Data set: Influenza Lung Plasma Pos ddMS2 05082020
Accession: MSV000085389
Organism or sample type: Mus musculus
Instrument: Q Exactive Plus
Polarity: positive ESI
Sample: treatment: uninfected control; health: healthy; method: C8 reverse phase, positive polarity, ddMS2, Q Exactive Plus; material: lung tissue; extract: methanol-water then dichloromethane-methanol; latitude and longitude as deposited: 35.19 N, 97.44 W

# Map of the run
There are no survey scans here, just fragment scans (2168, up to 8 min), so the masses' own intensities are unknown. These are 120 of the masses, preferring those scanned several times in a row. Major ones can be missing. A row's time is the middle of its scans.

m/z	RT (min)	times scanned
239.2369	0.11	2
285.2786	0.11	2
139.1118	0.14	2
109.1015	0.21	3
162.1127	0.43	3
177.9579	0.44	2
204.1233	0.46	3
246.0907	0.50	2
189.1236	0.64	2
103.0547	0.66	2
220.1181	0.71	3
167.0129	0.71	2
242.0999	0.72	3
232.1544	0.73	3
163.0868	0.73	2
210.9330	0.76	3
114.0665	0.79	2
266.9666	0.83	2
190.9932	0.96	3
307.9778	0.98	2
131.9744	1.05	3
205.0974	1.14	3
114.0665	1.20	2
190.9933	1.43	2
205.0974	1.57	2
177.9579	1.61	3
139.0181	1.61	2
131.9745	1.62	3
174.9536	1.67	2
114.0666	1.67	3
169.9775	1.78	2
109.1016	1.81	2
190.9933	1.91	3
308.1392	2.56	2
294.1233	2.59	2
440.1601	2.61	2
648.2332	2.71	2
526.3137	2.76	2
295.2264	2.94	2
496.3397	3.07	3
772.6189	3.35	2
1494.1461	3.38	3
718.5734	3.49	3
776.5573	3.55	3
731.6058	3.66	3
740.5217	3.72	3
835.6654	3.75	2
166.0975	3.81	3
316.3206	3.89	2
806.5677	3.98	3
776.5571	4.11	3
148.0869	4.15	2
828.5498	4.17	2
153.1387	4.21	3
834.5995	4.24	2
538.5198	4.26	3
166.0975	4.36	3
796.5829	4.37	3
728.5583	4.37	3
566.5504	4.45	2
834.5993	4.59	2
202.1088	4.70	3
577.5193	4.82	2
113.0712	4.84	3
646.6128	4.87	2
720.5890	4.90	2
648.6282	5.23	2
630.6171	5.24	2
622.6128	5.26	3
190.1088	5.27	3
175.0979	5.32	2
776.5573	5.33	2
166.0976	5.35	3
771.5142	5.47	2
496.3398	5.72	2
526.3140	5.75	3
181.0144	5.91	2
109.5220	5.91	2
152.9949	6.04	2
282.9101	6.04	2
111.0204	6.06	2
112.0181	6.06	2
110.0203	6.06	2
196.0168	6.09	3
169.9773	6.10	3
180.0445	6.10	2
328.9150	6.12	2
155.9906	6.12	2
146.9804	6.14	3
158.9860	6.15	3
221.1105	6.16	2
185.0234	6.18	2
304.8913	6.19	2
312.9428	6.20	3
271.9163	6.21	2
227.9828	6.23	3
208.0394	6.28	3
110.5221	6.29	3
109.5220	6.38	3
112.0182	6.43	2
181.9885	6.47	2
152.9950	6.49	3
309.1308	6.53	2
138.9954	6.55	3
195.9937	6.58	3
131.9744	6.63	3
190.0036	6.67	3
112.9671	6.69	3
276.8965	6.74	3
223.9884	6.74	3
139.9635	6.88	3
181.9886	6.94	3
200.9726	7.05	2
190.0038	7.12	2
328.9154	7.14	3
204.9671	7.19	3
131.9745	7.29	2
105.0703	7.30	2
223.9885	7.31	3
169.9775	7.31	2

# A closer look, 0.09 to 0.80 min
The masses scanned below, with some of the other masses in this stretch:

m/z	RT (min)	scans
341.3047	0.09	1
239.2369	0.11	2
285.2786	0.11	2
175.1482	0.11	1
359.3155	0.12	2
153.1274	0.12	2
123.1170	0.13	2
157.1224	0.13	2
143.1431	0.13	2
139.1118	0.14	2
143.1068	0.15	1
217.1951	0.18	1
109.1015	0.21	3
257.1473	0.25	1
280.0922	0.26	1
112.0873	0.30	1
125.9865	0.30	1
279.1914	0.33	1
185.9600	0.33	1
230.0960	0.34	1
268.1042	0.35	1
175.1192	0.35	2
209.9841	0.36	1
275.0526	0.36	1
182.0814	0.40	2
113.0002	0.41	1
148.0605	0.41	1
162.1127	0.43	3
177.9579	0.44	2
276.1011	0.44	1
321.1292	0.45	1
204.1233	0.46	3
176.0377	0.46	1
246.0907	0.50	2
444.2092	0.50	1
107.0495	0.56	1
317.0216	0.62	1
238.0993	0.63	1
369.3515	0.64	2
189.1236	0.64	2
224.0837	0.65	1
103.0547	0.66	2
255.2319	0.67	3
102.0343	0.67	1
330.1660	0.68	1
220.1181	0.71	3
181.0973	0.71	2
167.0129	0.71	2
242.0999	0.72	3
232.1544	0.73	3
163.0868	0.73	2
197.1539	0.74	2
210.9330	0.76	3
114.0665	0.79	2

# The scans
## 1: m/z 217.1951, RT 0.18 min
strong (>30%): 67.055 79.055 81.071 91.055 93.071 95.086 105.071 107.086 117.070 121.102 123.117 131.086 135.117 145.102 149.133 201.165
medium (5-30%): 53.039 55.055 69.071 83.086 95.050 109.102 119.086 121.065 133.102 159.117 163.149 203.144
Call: The ion is C16H25+. (p = 0.97).
Assigned peaks: 53.039: C4H5+; 55.055: C4H7+; 67.055: C5H7+; 69.071: C5H9+; 79.055: C6H7+; 81.071: C6H9+; 83.086: C6H11+; 91.055: C7H7+; 93.071: C7H9+; 95.086: C7H11+; 105.071: C8H9+; 107.086: C8H11+; 109.102: C8H13+; 117.070: C9H9+; 119.086: C9H11+ loss of C7H14; 121.102: C9H13+ loss of C7H12; 123.117: C9H15+ loss of C7H10; 131.086: C10H11+ loss of C6H14; 133.102: C10H13+ loss of C6H12; 135.117: C10H15+ loss of C6H10; 145.102: C11H13+ loss of C5H12; 149.133: C11H17+ loss of C5H8; 159.117: C12H15+ loss of C4H10; 163.149: C12H19+ loss of C4H6; 201.165: C15H21+ loss of CH4

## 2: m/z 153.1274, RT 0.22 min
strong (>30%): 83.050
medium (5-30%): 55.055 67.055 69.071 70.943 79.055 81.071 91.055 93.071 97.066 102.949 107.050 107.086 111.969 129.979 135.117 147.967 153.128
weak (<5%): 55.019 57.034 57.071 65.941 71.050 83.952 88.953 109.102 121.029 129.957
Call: The ion is C10H17O+. (p = 1.00).
Assigned peaks: 55.055: C4H7+ loss of C6H10O; 57.034: C3H5O+ loss of C7H12; 57.071: C4H9+ loss of C6H8O; 67.055: C5H7+ loss of C5H10O; 69.071: C5H9+ loss of C5H8O; 71.050: C4H7O+ loss of C6H10; 79.055: C6H7+ loss of C4H10O; 81.071: C6H9+ loss of C4H8O; 83.050: C5H7O+ loss of C5H10; 91.055: C7H7+; 93.071: C7H9+ loss of C3H8O; 97.066: C6H9O+ loss of C4H8; 107.086: C8H11+ loss of C2H6O; 109.102: C8H13+ loss of C2H4O; 135.117: C10H15+ loss of H2O; 153.128: C10H17O+ (precursor)

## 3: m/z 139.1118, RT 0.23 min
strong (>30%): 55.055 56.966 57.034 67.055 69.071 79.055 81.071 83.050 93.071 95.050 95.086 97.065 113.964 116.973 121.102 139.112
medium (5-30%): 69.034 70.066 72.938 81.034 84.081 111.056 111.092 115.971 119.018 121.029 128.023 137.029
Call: Formula only (level 4): ion C9H15O+; adduct uncertain.
Assigned peaks: 55.055: C4H7+ loss of C5H8O; 57.034: C3H5O+ loss of C6H10; 67.055: C5H7+ loss of C4H8O; 69.034: C4H5O+ loss of C5H10; 69.071: C5H9+ loss of C4H6O; 79.055: C6H7+ loss of C3H8O; 81.034: C5H5O+ loss of C4H10; 81.071: C6H9+ loss of C3H6O; 83.050: C5H7O+ loss of C4H8; 93.071: C7H9+ loss of C2H6O; 95.050: C6H7O+ loss of C3H8; 95.086: C7H11+ loss of C2H4O; 97.065: C6H9O+ loss of C3H6; 121.102: C9H13+ loss of H2O; 139.112: C9H15O+ (precursor)

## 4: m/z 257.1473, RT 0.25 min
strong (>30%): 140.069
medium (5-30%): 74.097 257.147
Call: The ion is C10H22N2NaO4+. (p = 0.96). Likely class: Carboxylic acids and derivatives.
Assigned peaks: 74.097: C4H12N+; 140.069: C5H11NNaO2+; 257.147: C10H22N2NaO4+ (precursor)

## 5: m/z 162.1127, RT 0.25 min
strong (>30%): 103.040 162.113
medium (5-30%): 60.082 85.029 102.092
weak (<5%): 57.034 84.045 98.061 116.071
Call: The ion is C7H16NO3+. (p = 1.00).
Assigned peaks: 57.034: C3H5O+; 60.082: C3H10N+; 84.045: C4H6NO+; 85.029: C4H5O2+; 98.061: C5H8NO+; 102.092: C5H12NO+ loss of C2H4O2; 103.040: C4H7O3+ loss of C3H9N; 116.071: C5H10NO2+ loss of C2H6O; 162.113: C7H16NO3+ (precursor)

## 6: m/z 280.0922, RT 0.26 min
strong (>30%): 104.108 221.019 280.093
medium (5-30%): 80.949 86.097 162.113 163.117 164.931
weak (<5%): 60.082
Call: Glycero-3-phosphocholine, C8H20NO6P, [M+Na]+, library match (level 2). SMILES C(C[N+](C)(C)C)OP(=O)([O-])OCC(O)CO No standard was run, so an isomer is possible. Compound class: Glycerophospholipids.
Assigned peaks: 60.082: C3H10N+ protonated trimethylamine; 86.097: C5H12N+; 104.108: C5H14NO+ choline; 221.019: C5H11NaO6P+ loss of C3H9N; 280.093: C8H20NNaO6P+ (precursor)

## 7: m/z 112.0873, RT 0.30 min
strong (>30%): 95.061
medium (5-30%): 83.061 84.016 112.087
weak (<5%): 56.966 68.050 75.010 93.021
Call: Best structure, with high confidence: Histamine, NCCc1c[nH]cn1 (C5H9N3, [M+H]+). (p = 0.94). Likely class: Organonitrogen compounds.
Possible structures for C5H9N3 [M+H]+ (probability): Histamine, NCCc1c[nH]cn1, p=94%; other, p=6%
Assigned peaks: 68.050: C4H6N+ loss of CH4N2; 83.061: C4H7N2+ loss of CH3N; 95.061: C5H7N2+ loss of NH3; 112.087: C5H10N3+ (precursor)

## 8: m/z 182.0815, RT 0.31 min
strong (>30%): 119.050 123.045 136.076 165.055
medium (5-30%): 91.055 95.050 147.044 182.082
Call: The ion is C9H12NO3+. (p = 1.00). Likely class: Carboxylic acids and derivatives.
Assigned peaks: 91.055: C7H7+ loss of C2H5NO3; 95.050: C6H7O+ loss of C3H5NO2; 119.050: C8H7O+ loss of CH5NO2; 123.045: C7H7O2+ loss of C2H5NO; 136.076: C8H10NO+ loss of CH2O2; 147.044: C9H7O2+ loss of H2O + NH3; 165.055: C9H9O3+ loss of NH3; 182.082: C9H12NO3+ (precursor)

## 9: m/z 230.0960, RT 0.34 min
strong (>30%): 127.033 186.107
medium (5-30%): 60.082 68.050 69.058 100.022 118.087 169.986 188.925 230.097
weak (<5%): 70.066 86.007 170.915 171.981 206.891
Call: C9H15N3O2S, [M+H]+: Ergothioneine or an isomer (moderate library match). C[N+](C)(C)C(Cc1c[nH]c(=S)[nH]1)C(=O)[O-]. (Organic acids and derivatives > Carboxylic acids and derivatives).
Assigned peaks: 60.082: C3H10N+; 68.050: C4H6N+; 86.007: C3H4NS+; 100.022: C4H6NS+; 127.033: C5H7N2S+; 186.107: C8H16N3S+ loss of CO2; 230.097: C9H16N3O2S+ (precursor)

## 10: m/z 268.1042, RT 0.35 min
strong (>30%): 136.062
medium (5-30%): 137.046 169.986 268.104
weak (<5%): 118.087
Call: Best structure, with high confidence: Adenosine, Nc1ncnc2c1ncn2C1OC(CO)C(O)C1O (C10H13N5O4, [M+H]+). (p = 0.90). Likely class: Purine nucleosides.
Possible structures for C10H13N5O4 [M+H]+ (probability): Adenosine, Nc1ncnc2c1ncn2C1OC(CO)C(O)C1O, p=90%; other, p=10%
Assigned peaks: 136.062: C5H6N5+ protonated adenine; 137.046: C5H5N4O+; 268.104: C10H14N5O4+ (precursor)

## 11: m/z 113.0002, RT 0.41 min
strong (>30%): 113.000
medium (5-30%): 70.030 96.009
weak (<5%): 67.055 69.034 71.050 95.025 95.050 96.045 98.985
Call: Best ion formula, uncertain: CH6O4P+. May be an in-source fragment.

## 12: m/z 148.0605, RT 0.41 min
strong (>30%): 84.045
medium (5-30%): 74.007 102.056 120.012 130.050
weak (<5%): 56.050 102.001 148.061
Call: Neutral formula C5H9NO4 ([M+H]+); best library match glutamic acid, SMILES NC(CCC(=O)O)C(=O)O. A positional isomer or stereoisomer could give the same spectrum. Class: Carboxylic acids and derivatives.
Assigned peaks: 56.050: C3H6N+ loss of C2H4O4; 84.045: C4H6NO+ loss of CH2O2 + H2O; 102.056: C4H8NO2+ loss of CH2O2; 130.050: C5H8NO3+ loss of H2O; 148.061: C5H10NO4+ (precursor)

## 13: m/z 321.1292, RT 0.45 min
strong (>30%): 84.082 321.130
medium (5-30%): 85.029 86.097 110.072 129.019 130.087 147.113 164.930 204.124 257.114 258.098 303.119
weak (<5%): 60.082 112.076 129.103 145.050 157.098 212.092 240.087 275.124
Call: C12H21N2O8+; most likely C12H20N2O8 as [M+H]+. No structure assigned. (p = 1.00). Likely class: Carboxylic acids and derivatives.
Possible structures for C12H20N2O8 [M+H]+ (probability): NC(CCCCNC(=O)C(O)(CC(=O)O)CC(=O)O)C(=O)O, p=18%; NCCCCC(NC(=O)C(O)(CC(=O)O)CC(=O)O)C(=O)O (in silico), p=4%; NCCCCC(N)C(=O)OC(=O)CC(O)(CC(=O)O)C(=O)O, p=4%; other, p=74%
Assigned peaks: 60.082: C3H10N+; 84.082: C5H10N+; 85.029: C4H5O2+; 86.097: C5H12N+; 129.019: C5H5O4+; 130.087: C6H12NO2+; 147.113: C6H15N2O2+; 157.098: C7H13N2O2+; 204.124: C9H18NO4+; 212.092: C10H14NO4+; 240.087: C11H14NO5+; 257.114: C11H17N2O5+ loss of CH2O2 + H2O; 258.098: C11H16NO6+ loss of CH5NO2; 275.124: C11H19N2O6+ loss of CH2O2; 321.130: C12H21N2O8+ (precursor)

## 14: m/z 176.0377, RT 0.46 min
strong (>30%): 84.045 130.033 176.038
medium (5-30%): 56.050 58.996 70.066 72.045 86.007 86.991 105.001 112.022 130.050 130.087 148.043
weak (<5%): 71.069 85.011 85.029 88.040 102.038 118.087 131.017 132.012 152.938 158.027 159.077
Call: The ion is C6H10NO3S+. (p = 0.99). Likely class: Carboxylic acids and derivatives.
Assigned peaks: 56.050: C3H6N+; 58.996: C2H3S+; 70.066: C4H8N+; 72.045: C3H6NO+; 84.045: C4H6NO+ loss of C2H4O2S; 86.007: C3H4NS+ loss of C3H6O3; 86.991: C3H3OS+ loss of C3H7NO2; 102.038: C4H8NS+ loss of C2H2O3; 105.001: C3H5O2S+ loss of C3H5NO; 112.022: C5H6NS+ loss of CH2O2 + H2O; 130.033: C5H8NOS+ loss of CH2O2; 130.050: C5H8NO3+ loss of CH2S; 148.043: C5H10NO2S+ loss of CO; 158.027: C6H8NO2S+ loss of H2O; 176.038: C6H10NO3S+ (precursor)

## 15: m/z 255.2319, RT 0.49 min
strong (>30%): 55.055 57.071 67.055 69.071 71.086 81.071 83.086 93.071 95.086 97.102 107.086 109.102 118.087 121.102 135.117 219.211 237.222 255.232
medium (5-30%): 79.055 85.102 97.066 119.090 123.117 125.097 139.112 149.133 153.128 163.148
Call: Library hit: 16-hydroxypalmitic acid; C16H32O3; [M+H-H2O]+; O=C(O)CCCCCCCCCCCCCCCO. Chain, branch and double-bond positions are not determined. Class: Fatty Acyls.
Assigned peaks: 55.055: C4H7+; 57.071: C4H9+; 67.055: C5H7+; 69.071: C5H9+; 71.086: C5H11+; 79.055: C6H7+; 81.071: C6H9+; 83.086: C6H11+; 85.102: C6H13+; 93.071: C7H9+; 95.086: C7H11+; 97.066: C6H9O+; 97.102: C7H13+; 107.086: C8H11+; 109.102: C8H13+; 121.102: C9H13+; 123.117: C9H15+; 125.097: C8H13O+; 135.117: C10H15+; 139.112: C9H15O+; 153.128: C10H17O+; 219.211: C16H27+ loss of 2 H2O; 237.222: C16H29O+ loss of H2O; 255.232: C16H31O2+ (precursor)

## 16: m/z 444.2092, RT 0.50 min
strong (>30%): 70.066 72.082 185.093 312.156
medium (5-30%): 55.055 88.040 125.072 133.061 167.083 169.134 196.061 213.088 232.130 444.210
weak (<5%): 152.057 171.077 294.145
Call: C18H30N5O8+; most likely C18H29N5O8 as [M+H]+. No structure assigned. (p = 0.99). Likely class: Polypeptides.
Possible structures for C18H29N5O8 [M+H]+ (probability): CC(C)C(NC(=O)C1CCCN1C(=O)C(N)CC(=O)O)C(=O)NC(CC(N)=O)C(=O)O (in silico), p=18%; other, p=82%
Assigned peaks: 55.055: C4H7+; 70.066: C4H8N+; 72.082: C4H10N+; 88.040: C3H6NO2+; 125.072: C6H9N2O+; 133.061: C4H9N2O3+; 167.083: C8H11N2O2+; 169.134: C9H17N2O+; 171.077: C7H11N2O3+; 185.093: C8H13N2O3+; 196.061: C9H10NO4+; 213.088: C9H13N2O4+; 232.130: C9H18N3O4+; 312.156: C14H22N3O5+; 444.210: C18H30N5O8+ (precursor)

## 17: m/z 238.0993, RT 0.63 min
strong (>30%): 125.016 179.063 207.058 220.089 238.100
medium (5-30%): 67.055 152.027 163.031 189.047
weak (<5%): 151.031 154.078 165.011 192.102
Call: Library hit: Ketamine; C13H16ClNO; [M+H]+; CNC1(c2ccccc2Cl)CCCCC1=O. A positional isomer or stereoisomer could give the same spectrum. Class: Benzenoids > Benzene and substituted derivatives.
Assigned peaks: 67.055: C5H7+; 125.016: C7H6Cl+ chlorobenzyl; 151.031: C9H8Cl+ loss of C4H9NO; 152.027: C8H7ClN+ loss of C5H10O; 163.031: C10H8Cl+ loss of C3H9NO; 165.011: C9H6ClO+ loss of C4H11N; 179.063: C11H12Cl+ loss of C2H5NO; 189.047: C12H10Cl+; 207.058: C12H12ClO+ loss of CH5N; 220.089: C13H15ClN+ loss of H2O; 238.100: C13H17ClNO+ (precursor)

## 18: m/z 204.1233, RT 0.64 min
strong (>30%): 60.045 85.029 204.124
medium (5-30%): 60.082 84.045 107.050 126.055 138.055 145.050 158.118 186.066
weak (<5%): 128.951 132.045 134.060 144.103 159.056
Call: The ion is C9H18NO4+. (p = 1.00).
Assigned peaks: 60.045: C2H6NO+; 60.082: C3H10N+; 84.045: C4H6NO+; 85.029: C4H5O2+; 107.050: C7H7O+; 126.055: C6H8NO2+; 138.055: C7H8NO2+; 144.103: C7H14NO2+ loss of C2H4O2; 145.050: C6H9O4+ loss of C3H9N; 158.118: C8H16NO2+ loss of CH2O2; 204.124: C9H18NO4+ (precursor)

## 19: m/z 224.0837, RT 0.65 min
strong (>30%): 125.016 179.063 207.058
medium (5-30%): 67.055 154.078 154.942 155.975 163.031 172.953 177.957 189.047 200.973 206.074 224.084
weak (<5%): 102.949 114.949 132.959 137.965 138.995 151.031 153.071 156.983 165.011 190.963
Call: The ion is C12H15ClNO+. (p = 1.00). Likely class: Benzene and substituted derivatives.
Assigned peaks: 67.055: C5H7+; 125.016: C7H6Cl+ loss of C5H9NO; 138.995: C7H4ClO+ loss of C5H11N; 151.031: C9H8Cl+ loss of C3H7NO; 163.031: C10H8Cl+ loss of C2H7NO; 179.063: C11H12Cl+ loss of CH3NO; 189.047: C12H10Cl+ loss of H2O + NH3; 206.074: C12H13ClN+ loss of H2O; 207.058: C12H12ClO+ loss of NH3; 224.084: C12H15ClNO+ (precursor)

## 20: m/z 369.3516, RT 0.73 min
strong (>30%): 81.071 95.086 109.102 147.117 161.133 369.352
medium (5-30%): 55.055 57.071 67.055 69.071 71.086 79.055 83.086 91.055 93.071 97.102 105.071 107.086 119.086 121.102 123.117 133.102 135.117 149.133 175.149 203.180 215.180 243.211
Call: The ion is C27H45+. (p = 1.00). Likely class: Steroids and steroid derivatives.
Assigned peaks: 55.055: C4H7+; 57.071: C4H9+; 67.055: C5H7+; 69.071: C5H9+; 71.086: C5H11+; 79.055: C6H7+; 81.071: C6H9+; 83.086: C6H11+; 91.055: C7H7+; 93.071: C7H9+; 95.086: C7H11+; 97.102: C7H13+; 105.071: C8H9+; 107.086: C8H11+; 109.102: C8H13+; 119.086: C9H11+; 121.102: C9H13+; 123.117: C9H15+; 133.102: C10H13+; 135.117: C10H15+; 147.117: C11H15+; 149.133: C11H17+; 161.133: C12H17+; 175.149: C13H19+; 203.180: C15H23+; 215.180: C16H23+; 243.211: C18H27+; 369.352: C27H45+ (precursor)

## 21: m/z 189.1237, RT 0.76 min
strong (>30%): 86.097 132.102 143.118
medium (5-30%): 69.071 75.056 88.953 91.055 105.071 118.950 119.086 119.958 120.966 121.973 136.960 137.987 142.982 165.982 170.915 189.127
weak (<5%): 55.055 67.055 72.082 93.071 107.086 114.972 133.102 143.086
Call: C8H17N2O3+; most likely C8H16N2O3 as [M+H]+. No structure assigned. (p = 0.92). Likely class: Carboxylic acids and derivatives.
Possible structures for C8H16N2O3 [M+H]+ (probability): Gly-Ile, CCC(C)C(NC(=O)CN)C(=O)O, p=8%; Gly-Leu, CC(C)CC(NC(=O)CN)C(=O)O, p=7%; other, p=85%
Assigned peaks: 69.071: C5H9+; 75.056: C2H7N2O+; 86.097: C5H12N+; 91.055: C7H7+; 132.102: C6H14NO2+ loss of C2H3NO; 143.118: C7H15N2O+ loss of CH2O2; 189.127: C8H17N2O3+ (precursor)

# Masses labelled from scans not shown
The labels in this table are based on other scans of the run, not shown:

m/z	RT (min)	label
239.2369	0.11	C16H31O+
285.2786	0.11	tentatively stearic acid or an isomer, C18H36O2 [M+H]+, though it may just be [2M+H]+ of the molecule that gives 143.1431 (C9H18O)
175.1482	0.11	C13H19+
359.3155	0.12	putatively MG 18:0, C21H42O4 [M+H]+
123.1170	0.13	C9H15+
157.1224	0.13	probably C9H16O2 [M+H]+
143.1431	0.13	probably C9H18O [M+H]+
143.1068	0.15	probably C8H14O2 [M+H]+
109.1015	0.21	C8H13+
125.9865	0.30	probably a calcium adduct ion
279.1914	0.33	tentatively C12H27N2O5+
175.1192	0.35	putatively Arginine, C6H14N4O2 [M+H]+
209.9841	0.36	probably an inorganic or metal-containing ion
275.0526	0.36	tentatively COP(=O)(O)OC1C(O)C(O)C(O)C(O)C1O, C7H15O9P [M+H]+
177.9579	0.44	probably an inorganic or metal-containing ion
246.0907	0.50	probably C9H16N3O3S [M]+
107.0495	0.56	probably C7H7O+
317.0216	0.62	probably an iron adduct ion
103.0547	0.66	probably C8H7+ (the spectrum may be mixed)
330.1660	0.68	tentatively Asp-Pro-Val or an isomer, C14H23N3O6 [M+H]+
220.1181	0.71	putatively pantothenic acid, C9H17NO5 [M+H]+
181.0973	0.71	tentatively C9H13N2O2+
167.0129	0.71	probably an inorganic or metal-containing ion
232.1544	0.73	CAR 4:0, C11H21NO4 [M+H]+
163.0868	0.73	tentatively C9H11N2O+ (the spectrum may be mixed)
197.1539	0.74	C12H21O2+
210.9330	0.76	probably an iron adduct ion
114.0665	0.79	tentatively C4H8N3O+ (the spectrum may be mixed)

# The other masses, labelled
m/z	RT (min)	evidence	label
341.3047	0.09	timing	probably [M+H-H2O]+ of the molecule that gives 359.3155 (putatively MG 18:0)
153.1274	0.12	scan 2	C10H17O+
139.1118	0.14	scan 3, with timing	probably [M+H-H2O]+ of the molecule that gives 157.1224 (C9H16O2)
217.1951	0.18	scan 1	C16H25+
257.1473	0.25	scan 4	C10H22N2NaO4+
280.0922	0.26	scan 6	putatively Glycero-3-phosphocholine, C8H20NO6P [M+Na]+
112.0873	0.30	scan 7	Histamine, C5H9N3 [M+H]+
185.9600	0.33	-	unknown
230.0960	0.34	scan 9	tentatively Ergothioneine or an isomer, C9H15N3O2S [M+H]+
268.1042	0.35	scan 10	Adenosine, C10H13N5O4 [M+H]+
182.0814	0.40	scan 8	C9H12NO3+
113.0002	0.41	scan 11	tentatively CH6O4P+
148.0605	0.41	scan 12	putatively glutamic acid, C5H9NO4 [M+H]+
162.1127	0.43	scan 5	C7H16NO3+
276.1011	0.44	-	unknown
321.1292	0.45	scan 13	probably C12H20N2O8 [M+H]+
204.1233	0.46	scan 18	C9H18NO4+
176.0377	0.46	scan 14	C6H10NO3S+
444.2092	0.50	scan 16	probably C18H29N5O8 [M+H]+
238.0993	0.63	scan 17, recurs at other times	putatively Ketamine, C13H16ClNO [M+H]+ (perhaps background, or a peak's tail)
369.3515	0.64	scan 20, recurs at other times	C27H45+ (perhaps background, or a peak's tail)
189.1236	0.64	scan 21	probably C8H16N2O3 [M+H]+
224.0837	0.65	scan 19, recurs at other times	C12H15ClNO+ (perhaps background, or a peak's tail)
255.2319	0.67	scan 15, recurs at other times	putatively 16-hydroxypalmitic acid or an isomer, C16H32O3 [M+H-H2O]+ (perhaps background, or a peak's tail)
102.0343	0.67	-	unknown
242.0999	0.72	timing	probably [M+Na]+ of the molecule that gives 220.1181 (putatively pantothenic acid)

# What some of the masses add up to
- At 0.12 min, 2 masses probably come from one molecule, putatively MG 18:0 (C21H42O4): 359.3155 [M+H]+ and 341.3047 [M+H-H2O]+.
- At 0.13 min, 2 masses probably come from one molecule, C9H16O2: 157.1224 [M+H]+ and 139.1118 [M+H-H2O]+.
- At 0.71 min, 2 masses probably come from one molecule, putatively pantothenic acid (C9H17NO5): 220.1181 [M+H]+ and 242.0999 [M+Na]+.